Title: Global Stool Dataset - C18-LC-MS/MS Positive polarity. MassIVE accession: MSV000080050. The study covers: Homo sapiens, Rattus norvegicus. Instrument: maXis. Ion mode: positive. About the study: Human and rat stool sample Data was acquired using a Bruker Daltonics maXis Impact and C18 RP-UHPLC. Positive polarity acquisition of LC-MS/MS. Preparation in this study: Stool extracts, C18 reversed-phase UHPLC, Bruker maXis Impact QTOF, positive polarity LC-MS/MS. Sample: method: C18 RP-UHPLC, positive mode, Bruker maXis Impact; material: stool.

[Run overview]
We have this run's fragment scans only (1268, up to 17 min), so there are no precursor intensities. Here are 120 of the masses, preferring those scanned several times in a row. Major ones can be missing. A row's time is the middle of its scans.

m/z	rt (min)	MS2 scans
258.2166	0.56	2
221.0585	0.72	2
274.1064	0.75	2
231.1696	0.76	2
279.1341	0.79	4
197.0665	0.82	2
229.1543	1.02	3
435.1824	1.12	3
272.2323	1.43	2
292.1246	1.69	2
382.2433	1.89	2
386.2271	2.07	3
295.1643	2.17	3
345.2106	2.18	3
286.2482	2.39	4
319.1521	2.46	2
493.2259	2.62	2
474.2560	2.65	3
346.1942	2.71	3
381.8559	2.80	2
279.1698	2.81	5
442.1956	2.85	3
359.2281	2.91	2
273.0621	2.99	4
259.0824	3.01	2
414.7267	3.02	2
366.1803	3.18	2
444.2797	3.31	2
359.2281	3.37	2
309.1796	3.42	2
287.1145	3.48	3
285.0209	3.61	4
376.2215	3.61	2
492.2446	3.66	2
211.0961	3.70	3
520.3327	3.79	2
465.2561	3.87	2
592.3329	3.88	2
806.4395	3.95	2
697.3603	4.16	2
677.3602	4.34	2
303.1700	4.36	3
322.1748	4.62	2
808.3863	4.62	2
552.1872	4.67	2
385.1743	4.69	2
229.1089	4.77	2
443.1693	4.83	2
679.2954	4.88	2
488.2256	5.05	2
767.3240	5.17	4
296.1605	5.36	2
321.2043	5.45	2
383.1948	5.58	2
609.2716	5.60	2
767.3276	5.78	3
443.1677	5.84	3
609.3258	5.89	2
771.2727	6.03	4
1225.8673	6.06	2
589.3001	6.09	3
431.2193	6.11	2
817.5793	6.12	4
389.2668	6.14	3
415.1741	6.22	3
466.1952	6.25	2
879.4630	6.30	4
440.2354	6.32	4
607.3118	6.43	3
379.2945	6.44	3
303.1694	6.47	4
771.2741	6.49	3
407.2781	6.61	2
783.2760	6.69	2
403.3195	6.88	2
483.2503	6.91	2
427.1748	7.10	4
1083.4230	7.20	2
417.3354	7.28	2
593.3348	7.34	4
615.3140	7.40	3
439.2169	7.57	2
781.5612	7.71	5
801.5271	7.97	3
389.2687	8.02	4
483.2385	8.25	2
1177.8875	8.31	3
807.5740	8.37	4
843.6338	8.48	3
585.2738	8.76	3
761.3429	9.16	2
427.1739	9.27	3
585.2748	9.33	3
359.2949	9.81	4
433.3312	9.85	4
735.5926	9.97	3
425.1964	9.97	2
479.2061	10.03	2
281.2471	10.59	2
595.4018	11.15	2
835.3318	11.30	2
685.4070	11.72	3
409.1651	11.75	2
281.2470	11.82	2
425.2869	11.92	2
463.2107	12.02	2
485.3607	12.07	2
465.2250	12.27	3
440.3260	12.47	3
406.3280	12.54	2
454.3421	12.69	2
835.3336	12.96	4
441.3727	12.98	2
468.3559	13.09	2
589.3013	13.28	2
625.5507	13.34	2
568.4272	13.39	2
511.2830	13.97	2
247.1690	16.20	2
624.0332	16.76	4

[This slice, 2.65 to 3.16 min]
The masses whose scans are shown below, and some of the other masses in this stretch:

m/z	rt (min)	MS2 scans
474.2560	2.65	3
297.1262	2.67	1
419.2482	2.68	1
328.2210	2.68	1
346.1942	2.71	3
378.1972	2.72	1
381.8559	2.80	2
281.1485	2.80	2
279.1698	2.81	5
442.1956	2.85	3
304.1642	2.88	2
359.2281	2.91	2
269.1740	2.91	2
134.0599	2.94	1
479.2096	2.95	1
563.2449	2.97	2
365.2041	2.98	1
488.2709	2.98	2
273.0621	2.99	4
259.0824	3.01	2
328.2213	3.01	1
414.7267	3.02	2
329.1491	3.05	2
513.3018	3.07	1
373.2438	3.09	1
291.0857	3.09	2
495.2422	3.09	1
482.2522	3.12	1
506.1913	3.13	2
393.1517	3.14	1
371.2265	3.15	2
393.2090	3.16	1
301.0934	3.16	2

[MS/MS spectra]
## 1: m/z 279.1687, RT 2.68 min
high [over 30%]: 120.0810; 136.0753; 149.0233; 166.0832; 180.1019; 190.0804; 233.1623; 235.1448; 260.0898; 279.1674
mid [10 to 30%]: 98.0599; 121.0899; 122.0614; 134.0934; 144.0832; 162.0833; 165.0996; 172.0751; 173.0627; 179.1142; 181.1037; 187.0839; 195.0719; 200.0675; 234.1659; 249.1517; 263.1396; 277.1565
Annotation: Ion formula C15H23N2O3+; adduct and structure open. This scan alone may not settle the call.

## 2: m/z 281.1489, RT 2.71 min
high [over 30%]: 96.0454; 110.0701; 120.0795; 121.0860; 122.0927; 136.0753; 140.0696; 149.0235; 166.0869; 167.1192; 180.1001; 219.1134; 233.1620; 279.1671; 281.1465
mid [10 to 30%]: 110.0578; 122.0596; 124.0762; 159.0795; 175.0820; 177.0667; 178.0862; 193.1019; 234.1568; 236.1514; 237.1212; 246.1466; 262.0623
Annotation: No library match. No confident formula. Small ions: 124.0762 C7H10NO+, 121.0860 C5H13O3+, 110.0701 C5H8N3+.

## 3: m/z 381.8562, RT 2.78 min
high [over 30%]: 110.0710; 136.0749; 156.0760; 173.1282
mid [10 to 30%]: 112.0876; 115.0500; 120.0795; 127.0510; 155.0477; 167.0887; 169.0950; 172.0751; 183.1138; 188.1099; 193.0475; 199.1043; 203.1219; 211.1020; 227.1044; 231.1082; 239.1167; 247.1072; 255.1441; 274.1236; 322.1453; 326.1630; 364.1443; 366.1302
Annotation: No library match. No confident formula.

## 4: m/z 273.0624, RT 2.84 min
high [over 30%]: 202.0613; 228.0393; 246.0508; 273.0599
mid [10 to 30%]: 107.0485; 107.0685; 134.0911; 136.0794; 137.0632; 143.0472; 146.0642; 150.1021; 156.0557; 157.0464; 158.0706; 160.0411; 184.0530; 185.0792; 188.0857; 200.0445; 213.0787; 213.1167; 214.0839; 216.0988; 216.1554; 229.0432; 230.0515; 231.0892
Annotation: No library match. No confident formula. Losses from the precursor: HCN to 246.0508, CH3NO to 228.0393.

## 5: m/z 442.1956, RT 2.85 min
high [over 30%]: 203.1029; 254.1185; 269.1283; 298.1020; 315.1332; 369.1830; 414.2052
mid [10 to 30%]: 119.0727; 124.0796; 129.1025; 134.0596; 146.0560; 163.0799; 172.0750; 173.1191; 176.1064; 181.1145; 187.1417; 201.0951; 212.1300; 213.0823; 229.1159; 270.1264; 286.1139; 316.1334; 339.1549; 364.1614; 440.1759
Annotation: Ion formula probably C23H28N3O6+. This scan alone may not settle the call. Confidence 0.70.
Annotated peaks:
  119.0727: C8H9N+•
  129.1025: C6H13N2O+
  134.0596: C8H8NO+
  146.0560: C4H8N3O3+
  172.0750: C11H10NO+
  173.1191: C12H15N+•
  176.1064: C11H14NO+
  203.1029: C8H15N2O4+
  212.1300: C14H16N2+•
  229.1159: C10H17N2O4+
  269.1283: C16H17N2O2+ (loss of C7H11NO4)
  270.1264: C20H16N+
  286.1139: C12H18N2O6+•
  298.1020: C12H16N3O6+ (loss of C11H12)
  315.1332: C17H19N2O4+ (loss of C6H9NO2)
  316.1334: C21H18NO2+
  339.1549: C16H23N2O6+ (loss of C7H5N)

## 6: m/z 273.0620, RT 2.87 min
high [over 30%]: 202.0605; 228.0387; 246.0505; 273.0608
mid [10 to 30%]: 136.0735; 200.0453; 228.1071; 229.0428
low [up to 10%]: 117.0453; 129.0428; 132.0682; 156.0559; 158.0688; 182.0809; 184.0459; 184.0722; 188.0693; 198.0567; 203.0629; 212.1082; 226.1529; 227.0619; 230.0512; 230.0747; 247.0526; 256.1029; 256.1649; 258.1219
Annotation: Ion formula probably C12H9N4O4+. Confidence 0.55.
Annotated peaks:
  117.0453: C7H5N2+ (loss of C5H4N2O4)
  200.0453: C10H6N3O2+ (loss of C2H3NO2)
  202.0605: C10H8N3O2+ (loss of C2HNO2)
  228.0387: C11H6N3O3+ (loss of CH3NO)
  246.0505: C11H8N3O4+ (loss of HCN)
  273.0608: C12H9N4O4+ (precursor)
Structure candidates for C12H8N4O4 [M+H]+, most likely first:
  7-methyl-2,4-dioxo-1H-benzo[g]pteridine-8-carboxylic acid, Cc1cc2nc3c(=O)[nH]c(=O)[nH]c3nc2cc1C(=O)O, p=0.15
  10-methyl-2,4-dioxobenzo[g]pteridine-7-carboxylic acid, Cn1c2nc(=O)[nH]c(=O)c-2nc2cc(C(=O)O)ccc21, p=0.09
  5-methyl-[1,3]benzodioxolo[5,6-g]pteridine-7,9-dione, Cn1c2nc(=O)[nH]c(=O)c-2nc2cc3c(cc21)OCO3, p=0.03
  something else, p=0.73

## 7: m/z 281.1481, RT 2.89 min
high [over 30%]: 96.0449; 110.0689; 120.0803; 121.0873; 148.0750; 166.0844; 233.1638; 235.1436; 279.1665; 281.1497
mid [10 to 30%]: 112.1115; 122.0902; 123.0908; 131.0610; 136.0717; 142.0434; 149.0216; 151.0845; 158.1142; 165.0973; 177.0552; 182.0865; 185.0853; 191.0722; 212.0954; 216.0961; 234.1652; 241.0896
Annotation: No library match. Formula candidates: C14H21N2O4+, score 0.67. The first would be C14H20N2O4 as [M+H]+. Assuming C14H21N2O4+: assigned product ions: 235.1436 C13H19N2O2+, 166.0844 C9H12NO2+, 149.0216 C8H5O3+, 148.0750 C9H10NO+, 120.0803 C8H10N+, 112.1115 C7H14N+, 96.0449 C5H6NO+.

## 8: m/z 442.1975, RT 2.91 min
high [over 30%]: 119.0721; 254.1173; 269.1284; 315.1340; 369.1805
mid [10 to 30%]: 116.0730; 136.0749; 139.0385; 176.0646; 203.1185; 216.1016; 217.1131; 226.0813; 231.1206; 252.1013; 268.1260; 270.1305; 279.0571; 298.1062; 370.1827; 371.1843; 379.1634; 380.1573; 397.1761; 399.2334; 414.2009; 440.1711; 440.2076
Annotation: C23H28N3O6+; most likely C23H27N3O6 as [M+H]+. No structure assigned. Confidence 0.88. Likely class: Carboxylic acids and derivatives. This scan alone may not settle the call.
Annotated peaks:
  119.0721: C8H9N+•
  136.0749: C8H10NO+
  139.0385: C7H7O3+
  176.0646: C5H10N3O4+
  216.1016: C13H14NO2+
  226.0813: C9H12N3O4+
  231.1206: C11H19O5+
  252.1013: C16H14NO2+ (loss of C7H14N2O4)
  254.1173: C16H16NO2+ (loss of C7H12N2O4)
  268.1260: C12H18N3O4+ (loss of C11H10O2)
  269.1284: C16H17N2O2+ (loss of C7H11NO4)
  298.1062: C17H16NO4+ (loss of C6H12N2O2)
  315.1340: C17H19N2O4+ (loss of C6H9NO2)
  369.1805: C21H25N2O4+ (loss of C2H3NO2)
  371.1843: C22H27O5+ (loss of CHN3O)
  379.1634: C22H23N2O4+ (loss of CH5NO2)
  380.1573: C21H22N3O4+ (loss of C2H6O2)
  397.1761: C22H25N2O5+ (loss of CH3NO)
  414.2009: C22H28N3O5+ (loss of CO)
Structure candidates for C23H27N3O6 [M+H]+, most likely first:
  CC(C)C1NC(=O)C(N)Cc2ccc(O)c(c2)Oc2ccc(cc2)CC(C(=O)O)NC1=O (in silico), p=0.14
  something else, p=0.86

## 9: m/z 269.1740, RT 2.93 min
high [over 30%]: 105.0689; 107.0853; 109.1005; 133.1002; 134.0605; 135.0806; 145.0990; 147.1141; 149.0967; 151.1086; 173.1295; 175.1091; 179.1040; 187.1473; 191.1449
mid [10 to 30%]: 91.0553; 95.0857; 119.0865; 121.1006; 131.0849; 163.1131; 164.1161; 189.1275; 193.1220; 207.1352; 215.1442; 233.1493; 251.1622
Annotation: C15H25O4+; most likely C15H24O4 as [M+H]+. No structure assigned.

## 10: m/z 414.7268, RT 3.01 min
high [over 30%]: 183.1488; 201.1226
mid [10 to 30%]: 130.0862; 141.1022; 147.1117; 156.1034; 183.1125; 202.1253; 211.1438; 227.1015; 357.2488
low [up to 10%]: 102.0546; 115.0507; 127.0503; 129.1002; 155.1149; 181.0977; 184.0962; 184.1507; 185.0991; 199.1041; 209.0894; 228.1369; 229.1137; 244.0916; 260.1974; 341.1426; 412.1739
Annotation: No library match. No confident formula. Small ions: 147.1117 C6H15N2O2+, 141.1022 C7H13N2O+, 130.0862 C6H12NO2+, 102.0546 C4H8NO2+.

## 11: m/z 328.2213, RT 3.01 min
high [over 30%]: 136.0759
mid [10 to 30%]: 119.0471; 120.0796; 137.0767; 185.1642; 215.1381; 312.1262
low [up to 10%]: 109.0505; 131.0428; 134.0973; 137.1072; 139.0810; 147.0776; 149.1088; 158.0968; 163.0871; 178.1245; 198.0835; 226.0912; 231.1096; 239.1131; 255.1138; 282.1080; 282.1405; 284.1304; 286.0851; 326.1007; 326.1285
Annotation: C16H30N3O4+; most likely C16H29N3O4 as [M+H]+. No structure assigned. This scan alone may not settle the call. Confidence 0.73.
Annotated peaks:
  119.0471: C6H5N3+•
  120.0796: C8H10N+
  136.0759: C8H10NO+ (loss of C8H20N2O3)
  137.1072: C8H13N2+ (loss of C8H17NO4)
  158.0968: C11H12N+
  185.1642: C10H21N2O+ (loss of C6H9NO3)
  215.1381: C10H19N2O3+ (loss of C6H11NO)
Structure candidates for C16H29N3O4 [M+H]+, most likely first:
  Ile-Pro-Val, CCC(C)C(N)C(=O)N1CCCC1C(=O)NC(C(=O)O)C(C)C, p=0.35
  Leu-Pro-Val, CC(C)CC(N)C(=O)N1CCCC1C(=O)NC(C(=O)O)C(C)C, p=0.04
  something else, p=0.61

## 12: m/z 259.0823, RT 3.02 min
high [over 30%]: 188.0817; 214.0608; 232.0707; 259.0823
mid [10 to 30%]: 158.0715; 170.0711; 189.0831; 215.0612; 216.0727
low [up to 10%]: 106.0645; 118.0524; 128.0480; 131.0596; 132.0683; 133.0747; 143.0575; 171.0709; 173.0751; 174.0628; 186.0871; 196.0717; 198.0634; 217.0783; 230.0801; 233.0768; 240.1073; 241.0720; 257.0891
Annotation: C12H11N4O3+; most likely C12H10N4O3 as [M+H]+. No structure assigned. Confidence 0.94. Likely class: Pteridines and derivatives.
Annotated peaks:
  106.0645: C7H8N+ (loss of C5H3N3O3)
  128.0480: C9H6N+ (loss of C3H5N3O3)
  131.0596: C8H7N2+ (loss of C4H4N2O3)
  133.0747: C8H9N2+ (loss of C4H2N2O3)
  170.0711: C10H8N3+ (loss of C2H3NO3)
  188.0817: C10H10N3O+ (loss of C2HNO2)
  214.0608: C11H8N3O2+ (loss of CH3NO)
  232.0707: C11H10N3O3+ (loss of HCN)
  241.0720: C12H9N4O2+ (loss of H2O)
  259.0823: C12H11N4O3+ (precursor)
Structure candidates for C12H10N4O3 [M+H]+, most likely first:
  11-hydroxylumichrome, Cc1cc2nc3[nH]c(=O)[nH]c(=O)c3nc2cc1CO, p=0.30
  8-(hydroxymethyl)-7-methyl-1H-benzo[g]pteridine-2,4-dione, Cc1cc2nc3c(=O)[nH]c(=O)nc-3[nH]c2cc1CO (in silico), p=0.06
  something else, p=0.64

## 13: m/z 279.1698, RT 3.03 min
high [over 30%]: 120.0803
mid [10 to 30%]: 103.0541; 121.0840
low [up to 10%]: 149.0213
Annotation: C15H23N2O3+; most likely C15H22N2O3 as [M+H]+. No structure assigned. Confidence 0.82. Likely class: Carboxylic acids and derivatives. This scan alone may not settle the call.
Annotated peaks:
  103.0541: C8H7+ (loss of C7H16N2O3)
  120.0803: C8H10N+ (loss of C7H13NO3)

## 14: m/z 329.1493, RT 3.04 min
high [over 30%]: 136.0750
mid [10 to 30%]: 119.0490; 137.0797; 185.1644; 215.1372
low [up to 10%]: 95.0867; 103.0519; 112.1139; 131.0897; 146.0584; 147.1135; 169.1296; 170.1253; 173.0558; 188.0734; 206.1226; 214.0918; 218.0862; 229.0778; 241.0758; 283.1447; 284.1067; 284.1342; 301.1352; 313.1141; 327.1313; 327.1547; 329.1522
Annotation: [M+H]+ of C18H20N2O4; a weak lead is Tyr-Phe, NC(Cc1ccc(O)cc1)C(=O)NC(Cc1ccccc1)C(=O)O or something close to it. Confidence 0.56.
Annotated peaks:
  119.0490: C8H7O+
  136.0750: C8H10NO+ (loss of C10H11NO3)
  146.0584: C9H8NO+ (loss of C9H13NO3)
  173.0558: C6H9N2O4+ (loss of C12H12)
  241.0758: C17H9N2+
  283.1447: C17H19N2O2+ (loss of CH2O2)
Structure candidates for C18H20N2O4 [M+H]+, most likely first:
  Tyr-Phe, NC(Cc1ccc(O)cc1)C(=O)NC(Cc1ccccc1)C(=O)O, p=0.10
  something else, p=0.90

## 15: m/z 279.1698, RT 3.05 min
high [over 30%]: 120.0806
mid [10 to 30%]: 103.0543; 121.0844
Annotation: [M+H]+ of C15H22N2O3; a weak lead is 2-[[(2S)-2-amino-3-phenylpropanoyl]amino]hexanoic acid, CCCCC(NC(=O)C(N)Cc1ccccc1)C(=O)O or something close to it. Confidence 0.52. Likely class: Carboxylic acids and derivatives.
Annotated peaks:
  103.0543: C8H7+ (loss of C7H16N2O3)
  120.0806: C8H10N+ (loss of C7H13NO3)

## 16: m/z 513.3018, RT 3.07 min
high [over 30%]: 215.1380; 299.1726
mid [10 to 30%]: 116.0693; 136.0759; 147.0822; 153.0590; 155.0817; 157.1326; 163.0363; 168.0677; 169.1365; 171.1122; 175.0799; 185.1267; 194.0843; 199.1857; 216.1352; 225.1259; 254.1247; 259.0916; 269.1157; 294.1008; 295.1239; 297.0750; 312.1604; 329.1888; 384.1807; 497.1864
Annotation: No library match. No confident formula. Small ions: 136.0759 C8H10NO+, 116.0693 C5H10NO2+.

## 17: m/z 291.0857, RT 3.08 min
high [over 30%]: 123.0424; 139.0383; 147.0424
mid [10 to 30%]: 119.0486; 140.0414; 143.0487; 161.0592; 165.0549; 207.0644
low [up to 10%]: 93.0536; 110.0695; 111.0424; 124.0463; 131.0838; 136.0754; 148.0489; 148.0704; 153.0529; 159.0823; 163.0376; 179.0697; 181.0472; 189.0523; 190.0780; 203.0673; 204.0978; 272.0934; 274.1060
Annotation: [M+H]+ of C15H14O6. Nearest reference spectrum epicatechin, Oc1cc(O)c2c(c1)OC(c1ccc(O)c(O)c1)C(O)C2; the fit is partial, so an isomer is as likely. Could also be 3`,4,4`,5,7-Pentahydroxyflavan (Oc1cc(O)c2c(c1)OC(c1ccc(O)c(O)c1)CC2O). Class: Flavonoids.
Annotated peaks:
  111.0424: C6H7O2+ (loss of C9H8O4)
  119.0486: C8H7O+ (loss of C7H8O5)
  123.0424: C7H7O2+ (loss of C8H8O4)
  139.0383: C7H7O3+ (loss of C8H8O3)
  143.0487: C10H7O+ (loss of C5H8O5)
  147.0424: C9H7O2+ (loss of C6H8O4)
  153.0529: C8H9O3+ (loss of C7H6O3)
  161.0592: C10H9O2+ (loss of C5H6O4)
  163.0376: C9H7O3+ (loss of C6H8O3)
  165.0549: C9H9O3+ (loss of C6H6O3)
  179.0697: C10H11O3+ (loss of C5H4O3)
  189.0523: C11H9O3+ (loss of C4H6O3)
  207.0644: C11H11O4+ (loss of C4H4O2)

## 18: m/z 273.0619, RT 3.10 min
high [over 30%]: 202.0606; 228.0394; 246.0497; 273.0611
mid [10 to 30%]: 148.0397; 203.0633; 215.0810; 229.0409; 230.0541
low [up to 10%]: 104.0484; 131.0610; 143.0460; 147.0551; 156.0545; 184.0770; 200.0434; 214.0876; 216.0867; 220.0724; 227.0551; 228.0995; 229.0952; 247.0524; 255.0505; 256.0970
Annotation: C12H9N4O4+; most likely C12H8N4O4 as [M+H]+. No structure assigned. Confidence 0.97. Likely class: Pteridines and derivatives.
Annotated peaks:
  104.0484: C7H6N+ (loss of C5H3N3O4)
  147.0551: C8H7N2O+ (loss of C4H2N2O3)
  148.0397: C8H6NO2+ (loss of C4H3N3O2)
  156.0545: C9H6N3+ (loss of C3H3NO4)
  200.0434: C10H6N3O2+ (loss of C2H3NO2)
  202.0606: C10H8N3O2+ (loss of C2HNO2)
  227.0551: C11H7N4O2+ (loss of CH2O2)
  228.0394: C11H6N3O3+ (loss of CH3NO)
  230.0541: C11H8N3O3+ (loss of HNCO)
  246.0497: C11H8N3O4+ (loss of HCN)
  255.0505: C12H7N4O3+ (loss of H2O)
  273.0611: C12H9N4O4+ (precursor)
Structure candidates for C12H8N4O4 [M+H]+, most likely first:
  10-methyl-2,4-dioxobenzo[g]pteridine-7-carboxylic acid, Cn1c2nc(=O)[nH]c(=O)c-2nc2cc(C(=O)O)ccc21, p=0.25
  7-methyl-2,4-dioxo-1H-benzo[g]pteridine-8-carboxylic acid, Cc1cc2nc3c(=O)[nH]c(=O)[nH]c3nc2cc1C(=O)O, p=0.18
  8-methyl-2,4-dioxo-1H-benzo[g]pteridine-7-carboxylic acid, Cc1cc2nc3[nH]c(=O)[nH]c(=O)c3nc2cc1C(=O)O, p=0.11
  4-(2,6-dioxo-3,5-dihydropurin-8-yl)benzoic acid, O=C1NC(=O)C2N=C(c3ccc(C(=O)O)cc3)N=C2N1, p=0.05
  something else, p=0.41

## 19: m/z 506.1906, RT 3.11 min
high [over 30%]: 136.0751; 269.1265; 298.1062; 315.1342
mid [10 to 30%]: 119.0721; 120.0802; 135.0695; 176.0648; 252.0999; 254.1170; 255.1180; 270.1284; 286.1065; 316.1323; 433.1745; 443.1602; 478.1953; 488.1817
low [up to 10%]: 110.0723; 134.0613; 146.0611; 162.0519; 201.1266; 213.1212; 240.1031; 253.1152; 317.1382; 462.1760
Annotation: C27H28N3O7+; most likely C27H27N3O7 as [M+H]+. No structure assigned. Confidence 0.96. Likely class: Carboxylic acids and derivatives.
Annotated peaks:
  119.0721: C8H9N+•
  120.0802: C8H10N+
  136.0751: C8H10NO+
  176.0648: C5H10N3O4+
  201.1266: C14H17O+
  213.1212: C10H17N2O3+
  252.0999: C16H14NO2+
  254.1170: C16H16NO2+
  269.1265: C16H17N2O2+
  286.1065: C16H16NO4+
  298.1062: C17H16NO4+
  316.1323: C21H18NO2+ (loss of C6H10N2O5)
  433.1745: C25H25N2O5+ (loss of C2H3NO2)
  443.1602: C26H23N2O5+ (loss of CH5NO2)
  478.1953: C26H28N3O6+ (loss of CO)
  488.1817: C27H26N3O6+ (loss of H2O)
Structure candidates for C27H27N3O7 [M+H]+, most likely first:
  NC1Cc2ccc(O)c(c2)Oc2ccc(cc2)CC(C(=O)O)NC(=O)C(Cc2ccc(O)cc2)NC1=O (in silico), p=0.14
  NC1Cc2ccc(cc2)Oc2cc(ccc2O)CC(C(=O)O)N=C(O)C(Cc2ccc(O)cc2)N=C1O (in silico), p=0.03
  something else, p=0.83

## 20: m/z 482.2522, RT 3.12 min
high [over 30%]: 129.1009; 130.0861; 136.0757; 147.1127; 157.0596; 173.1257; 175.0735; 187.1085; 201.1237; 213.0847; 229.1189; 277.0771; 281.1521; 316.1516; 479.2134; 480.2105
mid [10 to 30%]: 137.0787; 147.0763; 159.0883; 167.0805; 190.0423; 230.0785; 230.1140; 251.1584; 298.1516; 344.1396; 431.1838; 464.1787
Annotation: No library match. No confident formula. Small ions: 157.0596 C6H9N2O3+, 136.0757 C8H10NO+, 130.0861 C6H12NO2+.

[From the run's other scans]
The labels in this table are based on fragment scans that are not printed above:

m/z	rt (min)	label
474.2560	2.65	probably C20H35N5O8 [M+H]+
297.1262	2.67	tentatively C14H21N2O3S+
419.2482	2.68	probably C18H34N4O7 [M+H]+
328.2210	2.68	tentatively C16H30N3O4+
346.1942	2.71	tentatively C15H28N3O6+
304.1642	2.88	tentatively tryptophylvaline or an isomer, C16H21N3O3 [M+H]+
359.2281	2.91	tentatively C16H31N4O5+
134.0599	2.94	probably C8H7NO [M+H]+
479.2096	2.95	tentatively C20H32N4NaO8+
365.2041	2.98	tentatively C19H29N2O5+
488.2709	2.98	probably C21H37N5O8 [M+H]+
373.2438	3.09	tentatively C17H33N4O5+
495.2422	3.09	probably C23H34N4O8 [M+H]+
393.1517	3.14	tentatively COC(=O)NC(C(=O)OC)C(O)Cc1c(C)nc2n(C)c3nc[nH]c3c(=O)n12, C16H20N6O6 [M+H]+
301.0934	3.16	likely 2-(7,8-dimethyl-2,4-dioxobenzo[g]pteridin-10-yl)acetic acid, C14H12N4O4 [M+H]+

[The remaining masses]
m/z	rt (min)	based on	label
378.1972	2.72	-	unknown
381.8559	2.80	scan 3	unknown
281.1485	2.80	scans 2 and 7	unknown
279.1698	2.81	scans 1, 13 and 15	tentatively 2-[[(2S)-2-amino-3-phenylpropanoyl]amino]hexanoic acid or an isomer, C15H22N2O3 [M+H]+
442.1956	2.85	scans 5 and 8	probably C23H27N3O6 [M+H]+
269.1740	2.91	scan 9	probably C15H24O4 [M+H]+
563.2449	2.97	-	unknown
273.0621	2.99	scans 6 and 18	probably C12H8N4O4 [M+H]+
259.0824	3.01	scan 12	probably C12H10N4O3 [M+H]+
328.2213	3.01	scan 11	probably C16H29N3O4 [M+H]+
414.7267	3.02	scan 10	unknown
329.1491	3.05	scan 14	tentatively Tyr-Phe or an isomer, C18H20N2O4 [M+H]+
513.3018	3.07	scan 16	unknown
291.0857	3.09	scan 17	tentatively epicatechin or an isomer, C15H14O6 [M+H]+
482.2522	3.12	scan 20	unknown
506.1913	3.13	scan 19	probably C27H27N3O7 [M+H]+
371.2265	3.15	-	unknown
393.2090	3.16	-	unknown